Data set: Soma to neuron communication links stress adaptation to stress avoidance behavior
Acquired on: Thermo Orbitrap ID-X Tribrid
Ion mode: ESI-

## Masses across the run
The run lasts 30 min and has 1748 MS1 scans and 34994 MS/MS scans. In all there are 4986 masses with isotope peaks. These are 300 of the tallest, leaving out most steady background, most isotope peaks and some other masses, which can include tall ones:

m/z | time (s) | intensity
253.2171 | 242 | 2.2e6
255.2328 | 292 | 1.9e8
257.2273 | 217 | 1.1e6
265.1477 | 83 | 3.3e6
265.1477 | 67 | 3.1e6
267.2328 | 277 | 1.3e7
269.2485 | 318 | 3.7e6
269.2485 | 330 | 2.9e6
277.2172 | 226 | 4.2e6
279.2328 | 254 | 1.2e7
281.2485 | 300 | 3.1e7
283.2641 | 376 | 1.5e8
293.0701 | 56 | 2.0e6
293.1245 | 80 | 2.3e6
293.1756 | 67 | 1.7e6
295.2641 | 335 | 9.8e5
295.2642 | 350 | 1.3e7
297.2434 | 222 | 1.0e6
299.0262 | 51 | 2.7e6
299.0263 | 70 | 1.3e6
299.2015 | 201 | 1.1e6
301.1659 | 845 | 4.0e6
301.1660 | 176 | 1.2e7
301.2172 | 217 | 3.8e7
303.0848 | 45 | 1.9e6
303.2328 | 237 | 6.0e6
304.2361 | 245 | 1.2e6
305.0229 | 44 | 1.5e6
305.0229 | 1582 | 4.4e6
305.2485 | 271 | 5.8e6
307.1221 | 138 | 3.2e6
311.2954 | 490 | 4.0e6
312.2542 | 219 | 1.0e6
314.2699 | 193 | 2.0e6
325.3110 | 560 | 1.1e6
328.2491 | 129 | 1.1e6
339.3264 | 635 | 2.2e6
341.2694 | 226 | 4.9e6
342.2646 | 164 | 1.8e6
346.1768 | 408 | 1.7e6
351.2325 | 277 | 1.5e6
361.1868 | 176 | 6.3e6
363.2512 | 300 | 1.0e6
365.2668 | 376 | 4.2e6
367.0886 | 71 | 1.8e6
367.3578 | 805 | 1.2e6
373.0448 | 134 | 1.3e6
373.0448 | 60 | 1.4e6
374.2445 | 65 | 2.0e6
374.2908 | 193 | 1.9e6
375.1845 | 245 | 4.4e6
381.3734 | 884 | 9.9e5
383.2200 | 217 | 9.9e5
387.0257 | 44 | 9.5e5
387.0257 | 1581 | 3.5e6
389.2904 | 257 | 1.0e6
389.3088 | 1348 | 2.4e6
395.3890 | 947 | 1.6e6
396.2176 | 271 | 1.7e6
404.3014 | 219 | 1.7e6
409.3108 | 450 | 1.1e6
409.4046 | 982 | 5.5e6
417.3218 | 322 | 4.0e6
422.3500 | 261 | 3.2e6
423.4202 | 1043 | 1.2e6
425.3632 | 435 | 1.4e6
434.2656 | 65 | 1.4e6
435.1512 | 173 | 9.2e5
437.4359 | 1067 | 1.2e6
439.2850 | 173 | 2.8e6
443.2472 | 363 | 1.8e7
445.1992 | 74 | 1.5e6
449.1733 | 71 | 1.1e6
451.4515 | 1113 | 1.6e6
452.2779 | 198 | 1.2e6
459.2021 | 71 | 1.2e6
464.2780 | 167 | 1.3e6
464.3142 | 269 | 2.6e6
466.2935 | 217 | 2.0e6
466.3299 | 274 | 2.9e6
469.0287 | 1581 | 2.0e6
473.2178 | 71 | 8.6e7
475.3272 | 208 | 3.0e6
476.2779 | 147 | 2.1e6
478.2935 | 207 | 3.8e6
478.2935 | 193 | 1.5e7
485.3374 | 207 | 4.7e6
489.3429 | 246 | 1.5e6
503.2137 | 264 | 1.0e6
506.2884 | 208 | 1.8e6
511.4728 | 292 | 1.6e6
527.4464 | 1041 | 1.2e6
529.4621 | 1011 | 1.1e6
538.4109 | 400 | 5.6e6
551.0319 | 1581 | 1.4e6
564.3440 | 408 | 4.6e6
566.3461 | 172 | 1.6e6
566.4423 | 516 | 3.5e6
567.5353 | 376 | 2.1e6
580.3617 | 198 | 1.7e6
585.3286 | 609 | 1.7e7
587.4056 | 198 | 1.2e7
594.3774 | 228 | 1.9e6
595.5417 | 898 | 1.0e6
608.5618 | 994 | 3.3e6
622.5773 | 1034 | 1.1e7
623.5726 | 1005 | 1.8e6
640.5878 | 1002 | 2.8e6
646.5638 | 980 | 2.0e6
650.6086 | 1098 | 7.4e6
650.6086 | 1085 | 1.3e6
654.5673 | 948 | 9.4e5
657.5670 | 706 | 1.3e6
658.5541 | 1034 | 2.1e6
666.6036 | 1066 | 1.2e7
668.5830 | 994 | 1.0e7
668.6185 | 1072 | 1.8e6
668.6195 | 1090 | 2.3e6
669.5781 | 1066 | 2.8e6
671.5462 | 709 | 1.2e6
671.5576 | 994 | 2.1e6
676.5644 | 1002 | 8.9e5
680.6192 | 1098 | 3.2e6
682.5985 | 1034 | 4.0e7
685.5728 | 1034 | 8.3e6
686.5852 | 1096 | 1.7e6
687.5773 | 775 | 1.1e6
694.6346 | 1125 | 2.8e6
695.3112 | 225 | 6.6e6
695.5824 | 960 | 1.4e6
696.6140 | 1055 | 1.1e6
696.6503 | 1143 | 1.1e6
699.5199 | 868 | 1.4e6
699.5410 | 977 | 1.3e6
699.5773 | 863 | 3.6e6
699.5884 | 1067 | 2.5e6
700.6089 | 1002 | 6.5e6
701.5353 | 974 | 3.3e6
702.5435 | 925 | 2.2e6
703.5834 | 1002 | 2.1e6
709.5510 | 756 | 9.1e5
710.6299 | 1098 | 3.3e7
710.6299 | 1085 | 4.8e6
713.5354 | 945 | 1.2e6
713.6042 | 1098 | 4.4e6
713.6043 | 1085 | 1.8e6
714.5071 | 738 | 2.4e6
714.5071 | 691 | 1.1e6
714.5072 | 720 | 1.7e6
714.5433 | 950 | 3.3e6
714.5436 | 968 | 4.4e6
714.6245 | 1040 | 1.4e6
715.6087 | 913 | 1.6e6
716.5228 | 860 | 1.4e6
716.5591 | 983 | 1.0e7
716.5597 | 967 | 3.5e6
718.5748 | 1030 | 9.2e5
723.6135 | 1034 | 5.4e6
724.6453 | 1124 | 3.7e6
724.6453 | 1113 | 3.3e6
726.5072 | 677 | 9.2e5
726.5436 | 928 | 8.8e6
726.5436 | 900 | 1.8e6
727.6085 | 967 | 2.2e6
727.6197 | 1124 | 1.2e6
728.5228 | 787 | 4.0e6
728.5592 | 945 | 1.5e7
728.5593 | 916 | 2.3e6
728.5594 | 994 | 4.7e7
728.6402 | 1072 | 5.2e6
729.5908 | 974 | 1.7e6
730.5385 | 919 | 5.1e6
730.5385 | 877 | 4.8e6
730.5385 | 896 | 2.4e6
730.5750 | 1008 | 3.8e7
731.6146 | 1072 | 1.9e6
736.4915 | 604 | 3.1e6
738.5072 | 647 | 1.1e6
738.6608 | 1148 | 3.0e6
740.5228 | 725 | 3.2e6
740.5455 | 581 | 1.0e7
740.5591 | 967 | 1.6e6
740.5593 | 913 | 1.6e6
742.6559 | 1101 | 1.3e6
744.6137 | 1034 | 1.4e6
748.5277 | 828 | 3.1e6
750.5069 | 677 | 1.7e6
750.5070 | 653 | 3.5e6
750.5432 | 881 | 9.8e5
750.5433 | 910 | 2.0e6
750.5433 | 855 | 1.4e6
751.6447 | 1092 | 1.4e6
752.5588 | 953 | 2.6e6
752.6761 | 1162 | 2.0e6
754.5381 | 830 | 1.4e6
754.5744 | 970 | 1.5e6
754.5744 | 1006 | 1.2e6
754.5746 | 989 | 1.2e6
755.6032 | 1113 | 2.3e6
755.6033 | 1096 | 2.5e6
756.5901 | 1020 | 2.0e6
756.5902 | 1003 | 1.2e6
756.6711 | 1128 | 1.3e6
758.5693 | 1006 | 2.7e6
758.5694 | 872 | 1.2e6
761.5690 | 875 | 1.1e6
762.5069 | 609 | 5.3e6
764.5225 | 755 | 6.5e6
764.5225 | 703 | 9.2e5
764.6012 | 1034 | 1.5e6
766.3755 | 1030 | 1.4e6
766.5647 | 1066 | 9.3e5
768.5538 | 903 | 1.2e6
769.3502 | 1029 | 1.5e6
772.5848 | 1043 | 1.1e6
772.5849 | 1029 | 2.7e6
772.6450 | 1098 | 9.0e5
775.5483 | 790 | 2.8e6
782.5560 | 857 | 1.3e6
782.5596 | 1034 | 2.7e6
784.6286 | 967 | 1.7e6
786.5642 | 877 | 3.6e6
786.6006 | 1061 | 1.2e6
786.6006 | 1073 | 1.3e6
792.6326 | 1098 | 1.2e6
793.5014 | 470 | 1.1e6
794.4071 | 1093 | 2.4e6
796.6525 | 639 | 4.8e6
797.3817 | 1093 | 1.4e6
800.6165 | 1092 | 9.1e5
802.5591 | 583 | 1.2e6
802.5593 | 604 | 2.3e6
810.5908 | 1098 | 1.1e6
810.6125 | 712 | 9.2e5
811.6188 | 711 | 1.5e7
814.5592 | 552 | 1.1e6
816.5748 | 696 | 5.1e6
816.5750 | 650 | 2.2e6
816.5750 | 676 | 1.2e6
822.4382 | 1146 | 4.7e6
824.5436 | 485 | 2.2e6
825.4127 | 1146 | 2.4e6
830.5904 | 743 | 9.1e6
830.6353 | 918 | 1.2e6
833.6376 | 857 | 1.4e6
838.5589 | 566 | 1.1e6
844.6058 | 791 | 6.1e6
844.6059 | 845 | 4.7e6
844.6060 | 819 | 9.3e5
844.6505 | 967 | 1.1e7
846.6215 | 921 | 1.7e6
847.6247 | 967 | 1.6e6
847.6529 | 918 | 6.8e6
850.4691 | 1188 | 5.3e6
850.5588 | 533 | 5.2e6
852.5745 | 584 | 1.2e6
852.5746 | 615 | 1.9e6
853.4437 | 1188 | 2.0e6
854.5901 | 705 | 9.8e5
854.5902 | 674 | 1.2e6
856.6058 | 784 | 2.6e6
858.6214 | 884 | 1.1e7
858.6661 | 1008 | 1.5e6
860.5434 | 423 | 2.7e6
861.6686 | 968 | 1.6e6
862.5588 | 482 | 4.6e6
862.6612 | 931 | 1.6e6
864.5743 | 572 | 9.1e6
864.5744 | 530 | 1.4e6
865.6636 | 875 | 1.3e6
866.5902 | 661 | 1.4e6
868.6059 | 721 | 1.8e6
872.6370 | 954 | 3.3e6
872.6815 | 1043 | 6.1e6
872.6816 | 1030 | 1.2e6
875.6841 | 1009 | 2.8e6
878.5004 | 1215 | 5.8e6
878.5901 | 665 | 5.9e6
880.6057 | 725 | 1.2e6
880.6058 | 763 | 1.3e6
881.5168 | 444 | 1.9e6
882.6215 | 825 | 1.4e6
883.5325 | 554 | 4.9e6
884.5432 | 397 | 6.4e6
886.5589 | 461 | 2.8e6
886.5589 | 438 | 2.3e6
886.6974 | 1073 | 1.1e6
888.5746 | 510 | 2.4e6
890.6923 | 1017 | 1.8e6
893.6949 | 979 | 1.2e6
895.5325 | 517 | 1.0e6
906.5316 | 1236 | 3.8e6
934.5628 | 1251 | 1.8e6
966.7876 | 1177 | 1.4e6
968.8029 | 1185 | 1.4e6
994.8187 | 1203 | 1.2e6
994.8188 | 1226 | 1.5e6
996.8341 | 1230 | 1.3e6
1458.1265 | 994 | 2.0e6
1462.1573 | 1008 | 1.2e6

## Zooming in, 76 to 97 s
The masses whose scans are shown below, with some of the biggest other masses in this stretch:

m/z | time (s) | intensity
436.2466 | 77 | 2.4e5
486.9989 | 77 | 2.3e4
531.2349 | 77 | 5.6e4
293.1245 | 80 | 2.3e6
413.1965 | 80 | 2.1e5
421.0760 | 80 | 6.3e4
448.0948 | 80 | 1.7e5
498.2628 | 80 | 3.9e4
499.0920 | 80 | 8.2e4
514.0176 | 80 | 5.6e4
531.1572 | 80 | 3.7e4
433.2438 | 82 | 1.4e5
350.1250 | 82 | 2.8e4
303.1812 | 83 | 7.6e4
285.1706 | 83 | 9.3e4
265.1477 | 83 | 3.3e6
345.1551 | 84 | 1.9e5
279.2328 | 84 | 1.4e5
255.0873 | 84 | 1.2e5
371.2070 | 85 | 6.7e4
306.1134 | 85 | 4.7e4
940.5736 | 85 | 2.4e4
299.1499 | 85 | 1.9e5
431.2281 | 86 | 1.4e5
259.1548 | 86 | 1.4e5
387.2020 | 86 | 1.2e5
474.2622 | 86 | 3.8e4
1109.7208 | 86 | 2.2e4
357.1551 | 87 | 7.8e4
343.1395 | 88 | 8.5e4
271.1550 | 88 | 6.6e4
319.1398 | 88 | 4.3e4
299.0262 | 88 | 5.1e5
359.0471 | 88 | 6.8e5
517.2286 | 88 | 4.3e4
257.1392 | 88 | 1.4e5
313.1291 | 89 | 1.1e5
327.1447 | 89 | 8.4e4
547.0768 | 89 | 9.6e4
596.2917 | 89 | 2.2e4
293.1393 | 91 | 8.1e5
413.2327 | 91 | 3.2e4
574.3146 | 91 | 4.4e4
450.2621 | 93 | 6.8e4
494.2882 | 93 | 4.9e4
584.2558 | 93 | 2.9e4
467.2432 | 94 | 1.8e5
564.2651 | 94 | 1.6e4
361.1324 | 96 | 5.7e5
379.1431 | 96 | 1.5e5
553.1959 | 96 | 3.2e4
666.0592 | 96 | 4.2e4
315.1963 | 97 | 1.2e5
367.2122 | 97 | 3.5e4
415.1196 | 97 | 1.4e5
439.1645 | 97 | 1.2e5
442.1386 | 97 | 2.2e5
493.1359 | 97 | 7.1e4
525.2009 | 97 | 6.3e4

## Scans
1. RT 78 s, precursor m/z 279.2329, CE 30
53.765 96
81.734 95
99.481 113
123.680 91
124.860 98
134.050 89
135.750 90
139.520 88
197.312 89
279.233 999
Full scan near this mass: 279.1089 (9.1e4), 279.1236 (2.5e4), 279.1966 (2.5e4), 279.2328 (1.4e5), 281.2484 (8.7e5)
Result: Composition C18H31O2-; not identified further. A better scan would help confirm this. The spectrum may be mixed.

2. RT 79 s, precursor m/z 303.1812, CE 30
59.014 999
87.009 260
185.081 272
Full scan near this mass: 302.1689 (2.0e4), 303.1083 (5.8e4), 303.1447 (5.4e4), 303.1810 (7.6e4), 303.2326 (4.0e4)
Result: Ion formula probably C15H27O6-. Estimated probability 0.57. The spectrum may be mixed.
Annotated peaks: 59.014 = C2H3O2- | 87.009 = C3H3O3-

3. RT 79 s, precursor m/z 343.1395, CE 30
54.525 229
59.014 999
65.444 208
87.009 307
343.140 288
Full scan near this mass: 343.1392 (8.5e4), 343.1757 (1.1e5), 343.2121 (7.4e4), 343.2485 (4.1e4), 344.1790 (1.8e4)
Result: Composition C16H23O8-; not identified further. Estimated probability 0.98. The spectrum may be mixed.
Annotated peaks: 59.014 = C2H3O2- | 87.009 = C3H3O3- | 343.140 = C16H23O8- precursor

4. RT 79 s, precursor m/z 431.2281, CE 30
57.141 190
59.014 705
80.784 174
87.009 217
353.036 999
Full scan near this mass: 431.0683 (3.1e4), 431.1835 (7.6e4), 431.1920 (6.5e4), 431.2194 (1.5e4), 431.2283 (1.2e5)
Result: Ion formula probably C21H35O9-. A better scan would help confirm this. Some main peaks are unassigned, so the spectrum may be mixed. The spectrum may be mixed.

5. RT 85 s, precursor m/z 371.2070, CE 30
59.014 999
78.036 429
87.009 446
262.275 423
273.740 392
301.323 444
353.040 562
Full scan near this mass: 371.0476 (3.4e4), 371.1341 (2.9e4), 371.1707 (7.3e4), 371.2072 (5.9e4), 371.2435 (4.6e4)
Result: Ion formula probably C19H31O7-. Some main peaks are unassigned, so the spectrum may be mixed. The spectrum may be mixed.

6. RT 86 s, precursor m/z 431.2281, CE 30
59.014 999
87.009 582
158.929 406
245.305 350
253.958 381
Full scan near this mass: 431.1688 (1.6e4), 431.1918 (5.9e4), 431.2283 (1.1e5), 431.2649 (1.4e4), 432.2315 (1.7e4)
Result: Composition C21H35O9-; not identified further. A better scan would help confirm this. Estimated probability 0.95.
Annotated peaks: 59.014 = C2H3O2- | 87.009 = C3H3O3-

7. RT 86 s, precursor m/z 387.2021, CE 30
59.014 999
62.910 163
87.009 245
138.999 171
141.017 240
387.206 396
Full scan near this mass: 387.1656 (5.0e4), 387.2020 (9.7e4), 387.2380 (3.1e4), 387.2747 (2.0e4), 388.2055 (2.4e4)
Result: Ion formula probably C19H31O8-. Estimated probability 0.64. The spectrum may be mixed.
Annotated peaks: 59.014 = C2H3O2- | 87.009 = C3H3O3- | 387.206 = C19H31O8- precursor

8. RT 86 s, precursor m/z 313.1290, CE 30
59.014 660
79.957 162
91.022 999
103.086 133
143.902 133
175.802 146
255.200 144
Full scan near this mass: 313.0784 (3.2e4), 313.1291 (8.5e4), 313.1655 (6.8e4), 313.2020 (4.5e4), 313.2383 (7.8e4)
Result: Composition C15H21O7-; not identified further. Another ion of the same compound would help confirm this. Some main peaks are unassigned, so the spectrum may be mixed. The spectrum may be mixed.

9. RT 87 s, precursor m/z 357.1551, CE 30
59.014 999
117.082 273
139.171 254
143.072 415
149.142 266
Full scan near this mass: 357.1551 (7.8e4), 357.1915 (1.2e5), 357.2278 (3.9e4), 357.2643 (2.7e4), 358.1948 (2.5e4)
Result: Composition C17H25O8-; not identified further. A better scan would help confirm this. Estimated probability 0.94. The spectrum may be mixed.
Annotated peaks: 59.014 = C2H3O2- | 143.072 = C7H11O3-

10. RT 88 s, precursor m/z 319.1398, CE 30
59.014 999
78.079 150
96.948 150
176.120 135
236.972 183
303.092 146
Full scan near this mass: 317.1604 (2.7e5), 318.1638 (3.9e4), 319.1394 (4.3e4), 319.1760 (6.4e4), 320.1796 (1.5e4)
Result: Ion formula probably C14H23O8-. Another ion of the same compound would help confirm this. Estimated probability 0.89. The spectrum may be mixed.
Annotated peaks: 59.014 = C2H3O2- | 176.120 = C12H16O-•

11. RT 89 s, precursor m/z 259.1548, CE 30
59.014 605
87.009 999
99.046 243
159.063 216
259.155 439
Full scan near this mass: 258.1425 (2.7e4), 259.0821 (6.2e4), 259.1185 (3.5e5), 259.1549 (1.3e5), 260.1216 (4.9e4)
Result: Composition C13H23O5-; not identified further. Estimated probability 1.00.
Annotated peaks: 59.014 = C2H3O2- | 87.009 = C3H3O3- | 99.046 = C5H7O2- | 259.155 = C13H23O5- precursor

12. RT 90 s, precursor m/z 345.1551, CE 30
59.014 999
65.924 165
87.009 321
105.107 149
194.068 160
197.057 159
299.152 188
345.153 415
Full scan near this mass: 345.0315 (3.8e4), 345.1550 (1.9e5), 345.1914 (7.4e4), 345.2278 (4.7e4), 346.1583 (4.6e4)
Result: Ion formula probably C16H25O8-. Estimated probability 0.65.
Annotated peaks: 59.014 = C2H3O2- | 87.009 = C3H3O3- | 345.153 = C16H25O8- precursor

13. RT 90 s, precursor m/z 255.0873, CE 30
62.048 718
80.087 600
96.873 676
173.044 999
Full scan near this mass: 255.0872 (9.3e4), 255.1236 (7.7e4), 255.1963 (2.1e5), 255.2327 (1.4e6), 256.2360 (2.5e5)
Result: Composition C12H15O6-; not identified further. A better scan would help confirm this. The spectrum may be mixed.

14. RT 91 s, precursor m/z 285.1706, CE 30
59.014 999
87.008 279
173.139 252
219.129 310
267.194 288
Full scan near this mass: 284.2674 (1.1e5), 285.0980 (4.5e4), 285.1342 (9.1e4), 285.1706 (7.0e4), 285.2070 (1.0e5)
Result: Ion formula probably C15H25O5-. Estimated probability 0.86. The spectrum may be mixed.
Annotated peaks: 59.014 = C2H3O2- | 87.008 = C3H3O3-

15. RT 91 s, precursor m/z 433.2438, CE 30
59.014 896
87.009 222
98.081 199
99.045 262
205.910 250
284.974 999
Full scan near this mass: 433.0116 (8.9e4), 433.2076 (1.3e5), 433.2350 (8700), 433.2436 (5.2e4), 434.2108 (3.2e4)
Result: Ion formula probably C21H37O9-. Another ion of the same compound would help confirm this. The spectrum may be mixed.

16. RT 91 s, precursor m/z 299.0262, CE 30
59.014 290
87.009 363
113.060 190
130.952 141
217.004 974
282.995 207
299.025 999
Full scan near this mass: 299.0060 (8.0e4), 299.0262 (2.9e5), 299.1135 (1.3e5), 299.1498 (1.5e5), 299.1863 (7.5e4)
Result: No confident formula. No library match. The spectrum may be mixed.

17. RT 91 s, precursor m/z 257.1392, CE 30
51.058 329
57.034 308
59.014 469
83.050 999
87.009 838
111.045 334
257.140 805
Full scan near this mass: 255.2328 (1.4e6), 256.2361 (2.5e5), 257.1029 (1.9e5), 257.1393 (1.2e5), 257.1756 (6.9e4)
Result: Composition C13H21O5-; not identified further. Estimated probability 0.97.
Annotated peaks: 57.034 = C3H5O- | 59.014 = C2H3O2- | 83.050 = C5H7O- | 87.009 = C3H3O3- | 111.045 = C6H7O2- | 257.140 = C13H21O5- precursor

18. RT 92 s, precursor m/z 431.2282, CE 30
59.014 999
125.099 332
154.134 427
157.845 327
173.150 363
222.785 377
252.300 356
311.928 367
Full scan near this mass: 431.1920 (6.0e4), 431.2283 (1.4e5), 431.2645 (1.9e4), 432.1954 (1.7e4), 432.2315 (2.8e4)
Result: Composition C21H35O9-; not identified further. A better scan would help confirm this. Some main peaks are unassigned, so the spectrum may be mixed.

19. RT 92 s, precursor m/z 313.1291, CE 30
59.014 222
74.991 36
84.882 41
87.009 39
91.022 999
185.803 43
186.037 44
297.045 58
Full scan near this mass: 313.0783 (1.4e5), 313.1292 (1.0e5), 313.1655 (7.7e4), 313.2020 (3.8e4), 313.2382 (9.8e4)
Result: Composition C15H21O7-; not identified further. Another ion of the same compound would help confirm this. Some main peaks are unassigned, so the spectrum may be mixed. The spectrum may be mixed.

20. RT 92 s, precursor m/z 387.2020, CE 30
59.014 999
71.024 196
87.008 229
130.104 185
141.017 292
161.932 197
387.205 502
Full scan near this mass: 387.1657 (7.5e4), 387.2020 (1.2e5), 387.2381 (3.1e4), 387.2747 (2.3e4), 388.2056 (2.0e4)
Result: No confident formula. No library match. The spectrum may be mixed.

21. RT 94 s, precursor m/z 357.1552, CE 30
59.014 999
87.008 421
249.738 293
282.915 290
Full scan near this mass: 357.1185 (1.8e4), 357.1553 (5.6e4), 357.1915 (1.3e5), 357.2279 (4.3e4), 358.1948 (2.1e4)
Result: Ion formula probably C17H25O8-. Estimated probability 0.85. The spectrum may be mixed.
Annotated peaks: 59.014 = C2H3O2- | 87.008 = C3H3O3-

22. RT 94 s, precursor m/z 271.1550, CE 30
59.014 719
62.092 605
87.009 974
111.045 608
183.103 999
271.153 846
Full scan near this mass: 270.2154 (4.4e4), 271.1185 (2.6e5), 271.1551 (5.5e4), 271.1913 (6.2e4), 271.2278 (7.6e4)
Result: Ion formula probably C14H23O5-. Estimated probability 0.64. The spectrum may be mixed.
Annotated peaks: 59.014 = C2H3O2- | 87.009 = C3H3O3- | 111.045 = C6H7O2- | 183.103 = C10H15O3- (loss of C4H8O2) | 271.153 = C14H23O5- precursor

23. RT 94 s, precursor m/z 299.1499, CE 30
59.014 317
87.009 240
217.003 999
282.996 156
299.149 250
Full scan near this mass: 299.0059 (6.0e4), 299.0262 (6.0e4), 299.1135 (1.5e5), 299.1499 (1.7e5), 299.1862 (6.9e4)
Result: Ion formula probably C15H23O6-. Another ion of the same compound would help confirm this. The spectrum may be mixed.

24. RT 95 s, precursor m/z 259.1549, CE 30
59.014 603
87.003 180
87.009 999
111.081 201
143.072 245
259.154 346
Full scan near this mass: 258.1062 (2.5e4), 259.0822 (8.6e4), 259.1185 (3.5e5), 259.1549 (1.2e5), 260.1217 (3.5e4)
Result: C13H23O5-; most likely C12H22O3 as [M+HCOO]-. No structure assigned. Estimated probability 0.72. The spectrum may be mixed.
Annotated peaks: 59.014 = C2H3O2- | 87.009 = C3H3O3- | 111.081 = C7H11O- | 143.072 = C7H11O3- | 259.154 = C13H23O5- precursor

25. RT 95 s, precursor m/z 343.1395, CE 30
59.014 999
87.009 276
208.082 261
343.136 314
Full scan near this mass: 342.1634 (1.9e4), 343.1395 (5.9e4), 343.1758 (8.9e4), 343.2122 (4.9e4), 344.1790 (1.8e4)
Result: Ion formula probably C16H23O8-. Estimated probability 0.64. The spectrum may be mixed.
Annotated peaks: 59.014 = C2H3O2- | 87.009 = C3H3O3- | 343.136 = C16H23O8- precursor

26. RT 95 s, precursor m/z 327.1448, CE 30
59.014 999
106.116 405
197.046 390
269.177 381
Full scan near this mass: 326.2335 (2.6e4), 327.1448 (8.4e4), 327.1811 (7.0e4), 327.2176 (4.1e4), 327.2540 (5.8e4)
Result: Ion formula probably C16H23O7-. A better scan would help confirm this. Estimated probability 0.88. The spectrum may be mixed.
Annotated peaks: 59.014 = C2H3O2- | 197.046 = C9H9O5-

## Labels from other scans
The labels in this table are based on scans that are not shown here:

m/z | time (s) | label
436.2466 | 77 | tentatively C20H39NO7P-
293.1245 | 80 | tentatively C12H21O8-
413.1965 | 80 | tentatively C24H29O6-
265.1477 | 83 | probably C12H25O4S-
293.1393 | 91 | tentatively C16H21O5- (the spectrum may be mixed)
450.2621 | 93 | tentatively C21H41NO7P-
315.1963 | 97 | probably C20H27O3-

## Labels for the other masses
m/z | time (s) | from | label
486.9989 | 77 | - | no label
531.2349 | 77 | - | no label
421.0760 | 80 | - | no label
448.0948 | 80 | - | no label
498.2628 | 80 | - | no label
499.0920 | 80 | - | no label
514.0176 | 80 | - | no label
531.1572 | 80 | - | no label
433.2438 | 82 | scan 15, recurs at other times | tentatively C21H37O9- (the spectrum may be mixed) (perhaps background, or a peak's tail)
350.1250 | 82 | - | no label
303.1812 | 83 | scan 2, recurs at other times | tentatively C15H27O6- (the spectrum may be mixed) (perhaps background, or a peak's tail)
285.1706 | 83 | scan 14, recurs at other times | tentatively C15H25O5- (the spectrum may be mixed) (perhaps background, or a peak's tail)
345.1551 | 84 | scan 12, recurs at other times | tentatively C16H25O8- (perhaps background, or a peak's tail)
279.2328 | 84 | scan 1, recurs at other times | probably C18H31O2- (the spectrum may be mixed) (perhaps background, or a peak's tail)
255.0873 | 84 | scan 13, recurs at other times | probably C12H15O6- (the spectrum may be mixed) (perhaps background, or a peak's tail)
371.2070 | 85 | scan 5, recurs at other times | tentatively C19H31O7- (the spectrum may be mixed) (perhaps background, or a peak's tail)
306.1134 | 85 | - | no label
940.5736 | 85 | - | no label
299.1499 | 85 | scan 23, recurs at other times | tentatively C15H23O6- (the spectrum may be mixed) (perhaps background, or a peak's tail)
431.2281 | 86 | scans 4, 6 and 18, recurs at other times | tentatively C21H35O9- (the spectrum may be mixed) (perhaps background, or a peak's tail)
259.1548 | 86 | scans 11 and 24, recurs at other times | probably C12H22O3 [M+HCOO]- (the spectrum may be mixed) (perhaps background, or a peak's tail)
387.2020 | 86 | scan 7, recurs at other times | tentatively C19H31O8- (the spectrum may be mixed) (perhaps background, or a peak's tail)
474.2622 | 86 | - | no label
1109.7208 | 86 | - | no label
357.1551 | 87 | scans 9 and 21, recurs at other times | probably C17H25O8- (the spectrum may be mixed) (perhaps background, or a peak's tail)
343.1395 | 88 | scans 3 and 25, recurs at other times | C16H23O8- (the spectrum may be mixed) (perhaps background, or a peak's tail)
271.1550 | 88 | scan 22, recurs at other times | tentatively C14H23O5- (the spectrum may be mixed) (perhaps background, or a peak's tail)
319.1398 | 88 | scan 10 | tentatively C14H23O8- (the spectrum may be mixed)
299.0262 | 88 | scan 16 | no label
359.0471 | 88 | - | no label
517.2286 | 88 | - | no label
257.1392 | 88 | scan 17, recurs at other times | C13H21O5- (perhaps background, or a peak's tail)
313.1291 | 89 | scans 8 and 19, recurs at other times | probably C15H21O7- (the spectrum may be mixed) (perhaps background, or a peak's tail)
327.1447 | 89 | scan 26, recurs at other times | tentatively C16H23O7- (the spectrum may be mixed) (perhaps background, or a peak's tail)
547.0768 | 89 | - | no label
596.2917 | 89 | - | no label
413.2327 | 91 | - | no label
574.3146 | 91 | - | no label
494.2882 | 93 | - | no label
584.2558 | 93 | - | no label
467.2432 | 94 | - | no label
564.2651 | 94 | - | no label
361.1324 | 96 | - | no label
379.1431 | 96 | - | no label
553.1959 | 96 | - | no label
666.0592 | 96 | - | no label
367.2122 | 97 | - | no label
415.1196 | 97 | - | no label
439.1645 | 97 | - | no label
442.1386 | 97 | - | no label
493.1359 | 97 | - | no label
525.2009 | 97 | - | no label